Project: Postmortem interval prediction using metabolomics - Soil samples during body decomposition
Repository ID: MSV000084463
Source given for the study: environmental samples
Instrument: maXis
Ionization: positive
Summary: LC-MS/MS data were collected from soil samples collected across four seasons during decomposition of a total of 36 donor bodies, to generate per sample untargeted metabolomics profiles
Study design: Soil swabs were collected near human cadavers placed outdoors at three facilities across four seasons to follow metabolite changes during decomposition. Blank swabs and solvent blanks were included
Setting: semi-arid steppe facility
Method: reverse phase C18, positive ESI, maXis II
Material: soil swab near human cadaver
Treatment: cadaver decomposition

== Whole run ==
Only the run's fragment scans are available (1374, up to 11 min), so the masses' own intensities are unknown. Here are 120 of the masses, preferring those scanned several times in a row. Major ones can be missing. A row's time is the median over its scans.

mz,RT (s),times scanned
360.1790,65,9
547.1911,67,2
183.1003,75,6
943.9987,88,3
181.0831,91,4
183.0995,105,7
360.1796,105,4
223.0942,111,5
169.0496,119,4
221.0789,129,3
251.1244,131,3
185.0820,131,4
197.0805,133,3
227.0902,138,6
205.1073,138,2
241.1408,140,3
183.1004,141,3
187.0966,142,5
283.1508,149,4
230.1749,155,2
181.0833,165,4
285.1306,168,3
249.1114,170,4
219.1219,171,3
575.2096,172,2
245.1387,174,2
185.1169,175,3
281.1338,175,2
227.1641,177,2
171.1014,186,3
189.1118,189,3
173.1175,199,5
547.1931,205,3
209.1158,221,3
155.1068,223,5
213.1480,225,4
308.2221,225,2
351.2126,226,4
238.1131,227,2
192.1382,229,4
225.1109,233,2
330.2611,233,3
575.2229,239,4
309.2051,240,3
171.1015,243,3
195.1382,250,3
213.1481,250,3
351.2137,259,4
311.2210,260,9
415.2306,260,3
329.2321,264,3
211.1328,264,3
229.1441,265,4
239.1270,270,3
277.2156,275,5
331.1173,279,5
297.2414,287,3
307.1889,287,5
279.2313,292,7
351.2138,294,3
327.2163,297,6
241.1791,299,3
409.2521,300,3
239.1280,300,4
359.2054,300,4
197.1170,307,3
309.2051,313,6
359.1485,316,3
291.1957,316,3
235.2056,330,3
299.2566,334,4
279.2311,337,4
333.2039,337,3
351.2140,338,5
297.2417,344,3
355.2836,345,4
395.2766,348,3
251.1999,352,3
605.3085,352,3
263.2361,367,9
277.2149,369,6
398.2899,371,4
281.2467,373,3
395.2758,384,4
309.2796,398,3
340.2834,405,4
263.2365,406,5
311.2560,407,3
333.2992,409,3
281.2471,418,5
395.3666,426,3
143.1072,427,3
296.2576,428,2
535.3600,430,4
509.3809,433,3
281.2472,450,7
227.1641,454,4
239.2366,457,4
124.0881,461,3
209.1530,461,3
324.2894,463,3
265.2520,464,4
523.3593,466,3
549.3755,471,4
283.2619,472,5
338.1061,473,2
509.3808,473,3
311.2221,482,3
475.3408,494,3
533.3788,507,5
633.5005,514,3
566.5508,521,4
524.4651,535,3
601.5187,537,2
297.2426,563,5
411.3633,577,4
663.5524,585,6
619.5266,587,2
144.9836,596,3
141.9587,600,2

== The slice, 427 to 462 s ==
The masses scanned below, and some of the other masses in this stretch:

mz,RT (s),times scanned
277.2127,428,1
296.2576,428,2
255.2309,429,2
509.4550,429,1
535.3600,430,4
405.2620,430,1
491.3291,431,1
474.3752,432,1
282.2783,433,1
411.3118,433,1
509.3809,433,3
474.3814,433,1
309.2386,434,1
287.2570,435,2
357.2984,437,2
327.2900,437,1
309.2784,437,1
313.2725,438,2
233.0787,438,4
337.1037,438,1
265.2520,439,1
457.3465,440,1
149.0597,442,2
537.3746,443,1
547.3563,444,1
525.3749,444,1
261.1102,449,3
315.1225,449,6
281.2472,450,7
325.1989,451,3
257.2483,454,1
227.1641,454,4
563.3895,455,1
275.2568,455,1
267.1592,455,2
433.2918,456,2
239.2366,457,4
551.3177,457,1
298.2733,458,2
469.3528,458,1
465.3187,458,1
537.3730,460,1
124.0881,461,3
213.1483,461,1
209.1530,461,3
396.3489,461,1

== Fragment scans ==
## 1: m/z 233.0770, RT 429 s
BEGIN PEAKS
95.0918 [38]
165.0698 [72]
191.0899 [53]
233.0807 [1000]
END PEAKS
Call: Ion formula C11H14NaO4+; adduct and structure open. This ion alone may not settle the call.

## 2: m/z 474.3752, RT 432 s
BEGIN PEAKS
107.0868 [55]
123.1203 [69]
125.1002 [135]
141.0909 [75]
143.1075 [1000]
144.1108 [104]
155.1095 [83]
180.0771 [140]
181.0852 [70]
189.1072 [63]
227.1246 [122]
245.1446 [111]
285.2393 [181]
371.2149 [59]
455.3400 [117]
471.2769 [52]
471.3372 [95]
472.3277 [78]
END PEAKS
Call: Best ion formula, uncertain: C26H52NO6+. Estimated probability 0.54.
Possible structures for C26H48O6 [M+NH4]+ (probability):
- 8% 2,10-di(octanoyloxy)decanoic acid, CCCCCCCC(=O)OCCCCCCCCC(OC(=O)CCCCCCC)C(=O)O
- 5% 9-(3-dodecanoyloxy-2,2-dimethylpropoxy)-9-oxononanoic acid, CCCCCCCCCCCC(=O)OCC(C)(C)COC(=O)CCCCCCCC(=O)O
- 87% none of these
Fragment ions:
- 107.0868: C8H11+
- 141.0909: C8H13O2+
- 143.1075: C8H15O2+
- 181.0852: C10H13O3+
- 285.2393: C17H33O3+

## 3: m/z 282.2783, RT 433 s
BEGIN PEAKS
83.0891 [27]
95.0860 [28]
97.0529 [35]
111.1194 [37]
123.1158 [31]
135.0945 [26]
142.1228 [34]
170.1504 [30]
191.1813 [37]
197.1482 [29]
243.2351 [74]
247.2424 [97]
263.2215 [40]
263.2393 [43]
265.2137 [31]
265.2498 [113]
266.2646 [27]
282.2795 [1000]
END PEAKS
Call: Best ion formula, uncertain: C18H36NO+.

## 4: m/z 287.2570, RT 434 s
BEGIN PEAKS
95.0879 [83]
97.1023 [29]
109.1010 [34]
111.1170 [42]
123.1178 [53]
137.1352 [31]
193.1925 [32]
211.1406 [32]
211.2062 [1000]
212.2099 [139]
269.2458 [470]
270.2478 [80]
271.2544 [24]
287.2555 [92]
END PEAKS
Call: Ion C17H35O3+, likely [M+H]+ of C17H34O3; structure open. Estimated probability 0.98.
Possible structures for C17H34O3 [M+H]+ (probability):
- 25% 3-hydroxypropyl tetradecanoate, CCCCCCCCCCCCCC(=O)OCCCO
- 5% 2-hydroxypropyl tetradecanoate, CCCCCCCCCCCCCC(=O)OCC(C)O
- 70% none of these
Fragment ions:
- 111.1170: C8H15+
- 123.1178: C9H15+
- 211.2062: C14H27O+
- 269.2458: C17H33O2+

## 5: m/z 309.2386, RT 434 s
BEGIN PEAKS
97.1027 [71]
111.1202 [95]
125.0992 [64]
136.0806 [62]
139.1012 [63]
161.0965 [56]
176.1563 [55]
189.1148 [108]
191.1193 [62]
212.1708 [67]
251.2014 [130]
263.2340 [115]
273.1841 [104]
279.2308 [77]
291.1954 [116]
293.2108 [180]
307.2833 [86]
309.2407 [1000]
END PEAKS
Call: Comes out with scan 4, and the two masses fit one molecule, C17H34O3, as [M+H]+ there and [M+Na]+ here. So this ion is probably C17H34NaO3+.

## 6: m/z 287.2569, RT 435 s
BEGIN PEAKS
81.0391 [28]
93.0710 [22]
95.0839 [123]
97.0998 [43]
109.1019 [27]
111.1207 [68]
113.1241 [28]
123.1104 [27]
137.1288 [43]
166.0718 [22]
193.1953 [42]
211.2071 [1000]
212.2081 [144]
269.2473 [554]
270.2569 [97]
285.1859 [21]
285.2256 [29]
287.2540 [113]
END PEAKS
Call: Ion C17H35O3+, likely [M+H]+ of C17H34O3; structure open. Estimated probability 0.95.
Possible structures for C17H34O3 [M+H]+ (probability):
- 25% 3-hydroxypropyl tetradecanoate, CCCCCCCCCCCCCC(=O)OCCCO
- 5% 2-hydroxypropyl tetradecanoate, CCCCCCCCCCCCCC(=O)OCC(C)O
- 70% none of these
Fragment ions:
- 95.0839: C7H11+
- 97.0998: C7H13+
- 193.1953: C14H25+
- 211.2071: C14H27O+
- 269.2473: C17H33O2+

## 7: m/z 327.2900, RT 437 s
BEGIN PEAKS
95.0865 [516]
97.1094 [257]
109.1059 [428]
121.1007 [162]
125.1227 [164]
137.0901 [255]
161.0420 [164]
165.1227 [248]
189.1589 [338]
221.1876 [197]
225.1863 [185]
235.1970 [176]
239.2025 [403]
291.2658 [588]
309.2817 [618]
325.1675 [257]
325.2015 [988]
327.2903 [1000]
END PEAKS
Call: Best ion formula, uncertain: C20H39O3+. This ion alone may not settle the call. Much of the strong signal is not assigned to this ion.

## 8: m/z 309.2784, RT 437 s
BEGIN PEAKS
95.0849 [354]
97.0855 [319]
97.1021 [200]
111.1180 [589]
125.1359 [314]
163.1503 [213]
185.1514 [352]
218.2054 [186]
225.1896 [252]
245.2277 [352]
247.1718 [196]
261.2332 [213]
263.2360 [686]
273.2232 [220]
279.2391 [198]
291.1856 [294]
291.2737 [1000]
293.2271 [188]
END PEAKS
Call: Best ion formula, uncertain: C20H37O2+. Much of the strong signal is not assigned to this ion.

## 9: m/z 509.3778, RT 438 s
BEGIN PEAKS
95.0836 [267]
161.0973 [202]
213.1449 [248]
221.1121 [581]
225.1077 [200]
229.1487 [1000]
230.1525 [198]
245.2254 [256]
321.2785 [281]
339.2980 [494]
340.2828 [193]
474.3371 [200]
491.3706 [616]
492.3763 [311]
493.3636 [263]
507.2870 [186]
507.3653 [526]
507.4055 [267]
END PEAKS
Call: Mass differences fit H2O to 491.3706. No confident formula. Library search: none.

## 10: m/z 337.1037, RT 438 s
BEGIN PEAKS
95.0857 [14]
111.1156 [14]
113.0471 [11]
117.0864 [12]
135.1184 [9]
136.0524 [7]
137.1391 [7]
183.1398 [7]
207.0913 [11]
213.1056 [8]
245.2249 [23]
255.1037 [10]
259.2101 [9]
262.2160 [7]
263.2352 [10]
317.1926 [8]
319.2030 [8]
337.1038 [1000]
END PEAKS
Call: Ion formula C18H18NaO5+; adduct and structure open. This ion alone may not settle the call.

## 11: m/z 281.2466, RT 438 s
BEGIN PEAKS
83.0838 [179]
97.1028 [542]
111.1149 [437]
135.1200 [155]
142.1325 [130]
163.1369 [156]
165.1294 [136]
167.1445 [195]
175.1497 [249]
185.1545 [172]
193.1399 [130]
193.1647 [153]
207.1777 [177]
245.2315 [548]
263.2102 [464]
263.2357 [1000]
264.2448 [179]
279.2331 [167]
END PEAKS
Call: Tentatively the lipid FA 18:2 (C18H32O2, [M+H]+).

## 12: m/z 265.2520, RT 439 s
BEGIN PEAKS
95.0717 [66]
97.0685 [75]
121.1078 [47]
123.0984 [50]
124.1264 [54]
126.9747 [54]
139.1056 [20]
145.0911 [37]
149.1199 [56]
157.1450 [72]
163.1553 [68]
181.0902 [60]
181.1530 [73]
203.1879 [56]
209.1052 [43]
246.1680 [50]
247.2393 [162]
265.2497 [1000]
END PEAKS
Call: Best ion formula, uncertain: C18H33O+. This scan alone may not settle the call.

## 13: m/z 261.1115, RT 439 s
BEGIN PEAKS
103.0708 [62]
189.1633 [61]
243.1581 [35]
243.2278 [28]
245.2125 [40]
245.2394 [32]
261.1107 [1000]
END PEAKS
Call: Best ion formula, uncertain: C13H18NaO4+. This ion alone may not settle the call.

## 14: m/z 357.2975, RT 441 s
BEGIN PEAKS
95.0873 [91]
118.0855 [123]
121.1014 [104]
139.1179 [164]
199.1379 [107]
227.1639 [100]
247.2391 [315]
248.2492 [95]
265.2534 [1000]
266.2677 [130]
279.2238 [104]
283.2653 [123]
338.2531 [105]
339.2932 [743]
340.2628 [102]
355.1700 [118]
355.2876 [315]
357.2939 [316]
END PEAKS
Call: Ion C21H41O4+, likely [M+H]+ of C21H40O4; structure open. Estimated probability 0.78.
Fragment ions:
- 95.0873: C7H11+
- 121.1014: C9H13+
- 227.1639: C13H23O3+
- 247.2391: C18H31+
- 265.2534: C18H33O+
- 283.2653: C18H35O2+
- 339.2932: C21H39O3+

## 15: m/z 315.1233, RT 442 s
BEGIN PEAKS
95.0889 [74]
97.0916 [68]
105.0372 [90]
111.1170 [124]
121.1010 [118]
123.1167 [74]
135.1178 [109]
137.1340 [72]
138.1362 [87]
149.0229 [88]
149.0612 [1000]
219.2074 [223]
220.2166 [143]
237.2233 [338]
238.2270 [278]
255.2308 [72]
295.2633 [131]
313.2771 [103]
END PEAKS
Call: [M+H]+ of C18H18O5, probably Diethylene glycol dibenzoate, O=C(OCCOCCOC(=O)c1ccccc1)c1ccccc1.

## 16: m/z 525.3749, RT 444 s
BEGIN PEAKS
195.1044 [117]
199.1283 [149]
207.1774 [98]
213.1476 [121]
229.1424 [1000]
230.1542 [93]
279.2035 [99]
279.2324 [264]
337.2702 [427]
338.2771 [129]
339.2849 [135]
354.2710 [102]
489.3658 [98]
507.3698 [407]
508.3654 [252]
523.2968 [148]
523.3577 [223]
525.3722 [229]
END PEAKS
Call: Mass differences fit H2O to 507.3698. No confident formula. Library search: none.

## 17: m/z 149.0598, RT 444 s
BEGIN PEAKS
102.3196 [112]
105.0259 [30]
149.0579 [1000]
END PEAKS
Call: Best ion formula, uncertain: C9H9O2+. May be an in-source fragment.

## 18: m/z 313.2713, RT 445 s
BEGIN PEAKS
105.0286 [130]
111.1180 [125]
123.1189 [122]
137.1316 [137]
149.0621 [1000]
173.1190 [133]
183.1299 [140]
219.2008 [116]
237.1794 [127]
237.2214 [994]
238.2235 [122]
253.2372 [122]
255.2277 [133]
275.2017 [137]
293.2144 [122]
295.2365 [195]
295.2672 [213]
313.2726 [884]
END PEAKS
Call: Ion formula C19H37O3+; adduct and structure open. This scan alone may not settle the call. Much of the strong signal is not assigned to this ion.

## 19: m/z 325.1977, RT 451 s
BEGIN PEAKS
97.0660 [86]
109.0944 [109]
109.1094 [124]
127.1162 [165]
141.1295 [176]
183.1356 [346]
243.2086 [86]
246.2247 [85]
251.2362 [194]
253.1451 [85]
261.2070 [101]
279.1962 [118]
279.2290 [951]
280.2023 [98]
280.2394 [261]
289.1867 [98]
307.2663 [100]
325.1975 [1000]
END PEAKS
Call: No confident formula. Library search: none.

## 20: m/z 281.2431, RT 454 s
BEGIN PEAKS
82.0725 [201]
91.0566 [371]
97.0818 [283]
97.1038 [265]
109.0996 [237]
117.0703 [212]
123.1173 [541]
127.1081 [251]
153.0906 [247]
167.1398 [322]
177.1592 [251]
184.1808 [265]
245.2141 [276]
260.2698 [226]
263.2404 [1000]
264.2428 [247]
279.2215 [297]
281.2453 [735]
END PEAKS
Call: Best ion formula, uncertain: C18H33O2+. This scan alone may not settle the call. Much of the strong signal is not assigned to this ion.

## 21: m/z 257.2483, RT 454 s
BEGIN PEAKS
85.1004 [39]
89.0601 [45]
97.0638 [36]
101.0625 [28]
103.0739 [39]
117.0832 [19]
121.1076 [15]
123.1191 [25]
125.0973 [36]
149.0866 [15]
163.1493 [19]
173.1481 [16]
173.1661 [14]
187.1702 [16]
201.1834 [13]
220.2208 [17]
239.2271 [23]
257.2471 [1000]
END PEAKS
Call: Best ion formula, uncertain: C16H33O2+.

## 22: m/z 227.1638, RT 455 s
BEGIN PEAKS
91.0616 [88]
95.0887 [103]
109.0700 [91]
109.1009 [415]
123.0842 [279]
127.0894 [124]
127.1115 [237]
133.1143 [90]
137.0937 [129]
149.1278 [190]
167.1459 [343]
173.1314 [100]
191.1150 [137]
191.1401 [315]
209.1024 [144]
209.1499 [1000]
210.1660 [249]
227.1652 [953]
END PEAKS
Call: Ion formula C13H23O3+; adduct and structure open.

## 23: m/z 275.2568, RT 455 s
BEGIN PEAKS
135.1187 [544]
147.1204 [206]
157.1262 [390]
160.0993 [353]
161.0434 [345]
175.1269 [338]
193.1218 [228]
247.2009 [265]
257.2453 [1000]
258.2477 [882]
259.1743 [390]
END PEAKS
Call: Mass differences fit H2O to 257.2453. No confident formula. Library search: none.

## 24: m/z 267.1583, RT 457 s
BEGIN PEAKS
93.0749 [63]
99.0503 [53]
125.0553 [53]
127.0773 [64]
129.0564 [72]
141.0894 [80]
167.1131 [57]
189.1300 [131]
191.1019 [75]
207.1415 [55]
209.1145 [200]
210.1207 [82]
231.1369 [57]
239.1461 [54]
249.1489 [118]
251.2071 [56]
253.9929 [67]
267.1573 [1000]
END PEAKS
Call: Best ion formula, uncertain: C15H23O4+.

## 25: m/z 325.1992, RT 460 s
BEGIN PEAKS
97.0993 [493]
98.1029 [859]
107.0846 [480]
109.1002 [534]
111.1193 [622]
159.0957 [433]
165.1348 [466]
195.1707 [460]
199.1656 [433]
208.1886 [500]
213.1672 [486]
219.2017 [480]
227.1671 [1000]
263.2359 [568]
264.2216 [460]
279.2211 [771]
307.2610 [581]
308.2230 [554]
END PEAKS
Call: Fragments with one fitting formula: 97.0993 C7H13+. No confident formula. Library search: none.

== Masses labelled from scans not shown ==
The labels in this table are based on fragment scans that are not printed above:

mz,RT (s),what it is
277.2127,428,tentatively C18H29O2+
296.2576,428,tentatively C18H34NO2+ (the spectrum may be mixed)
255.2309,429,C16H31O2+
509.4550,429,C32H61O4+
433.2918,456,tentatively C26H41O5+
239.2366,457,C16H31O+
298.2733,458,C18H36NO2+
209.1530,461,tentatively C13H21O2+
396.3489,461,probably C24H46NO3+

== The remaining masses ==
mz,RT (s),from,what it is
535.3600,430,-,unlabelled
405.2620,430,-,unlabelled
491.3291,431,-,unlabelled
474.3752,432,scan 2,tentatively C26H52NO6+
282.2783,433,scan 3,tentatively C18H36NO+
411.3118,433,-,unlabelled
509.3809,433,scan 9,unlabelled
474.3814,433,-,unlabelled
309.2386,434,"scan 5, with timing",probably [M+Na]+ of the molecule that gives 287.2570 (C17H34O3)
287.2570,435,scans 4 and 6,probably C17H34O3 [M+H]+
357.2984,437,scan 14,probably C21H40O4 [M+H]+
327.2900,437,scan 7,tentatively C20H39O3+ (the spectrum may be mixed)
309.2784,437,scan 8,tentatively C20H37O2+ (the spectrum may be mixed)
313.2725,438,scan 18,probably C19H37O3+ (the spectrum may be mixed)
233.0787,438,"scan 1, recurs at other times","probably C11H14NaO4+ (perhaps background, or a peak's tail)"
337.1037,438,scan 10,probably C18H18NaO5+
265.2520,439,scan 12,tentatively C18H33O+
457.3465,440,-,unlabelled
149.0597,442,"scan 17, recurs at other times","tentatively C9H9O2+ (perhaps background, or a peak's tail)"
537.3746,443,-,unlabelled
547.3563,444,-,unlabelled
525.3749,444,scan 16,unlabelled
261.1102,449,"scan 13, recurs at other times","tentatively C13H18NaO4+ (perhaps background, or a peak's tail)"
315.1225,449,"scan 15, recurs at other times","likely Diethylene glycol dibenzoate, C18H18O5 [M+H]+, usually a lab contaminant (perhaps background, or a peak's tail)"
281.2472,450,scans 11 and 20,"tentatively FA 18:2, C18H32O2 [M+H]+"
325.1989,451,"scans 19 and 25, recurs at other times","unlabelled (perhaps background, or a peak's tail)"
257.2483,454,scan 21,tentatively C16H33O2+
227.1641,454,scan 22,probably C13H23O3+
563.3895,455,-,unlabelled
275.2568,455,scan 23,unlabelled
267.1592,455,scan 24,tentatively C15H23O4+
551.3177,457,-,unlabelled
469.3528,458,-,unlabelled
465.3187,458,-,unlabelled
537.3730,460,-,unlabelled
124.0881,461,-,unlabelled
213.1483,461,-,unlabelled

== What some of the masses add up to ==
- At 435 s, 2 masses probably come from one molecule, C17H34O3: 287.2570 [M+H]+ and 309.2386 [M+Na]+.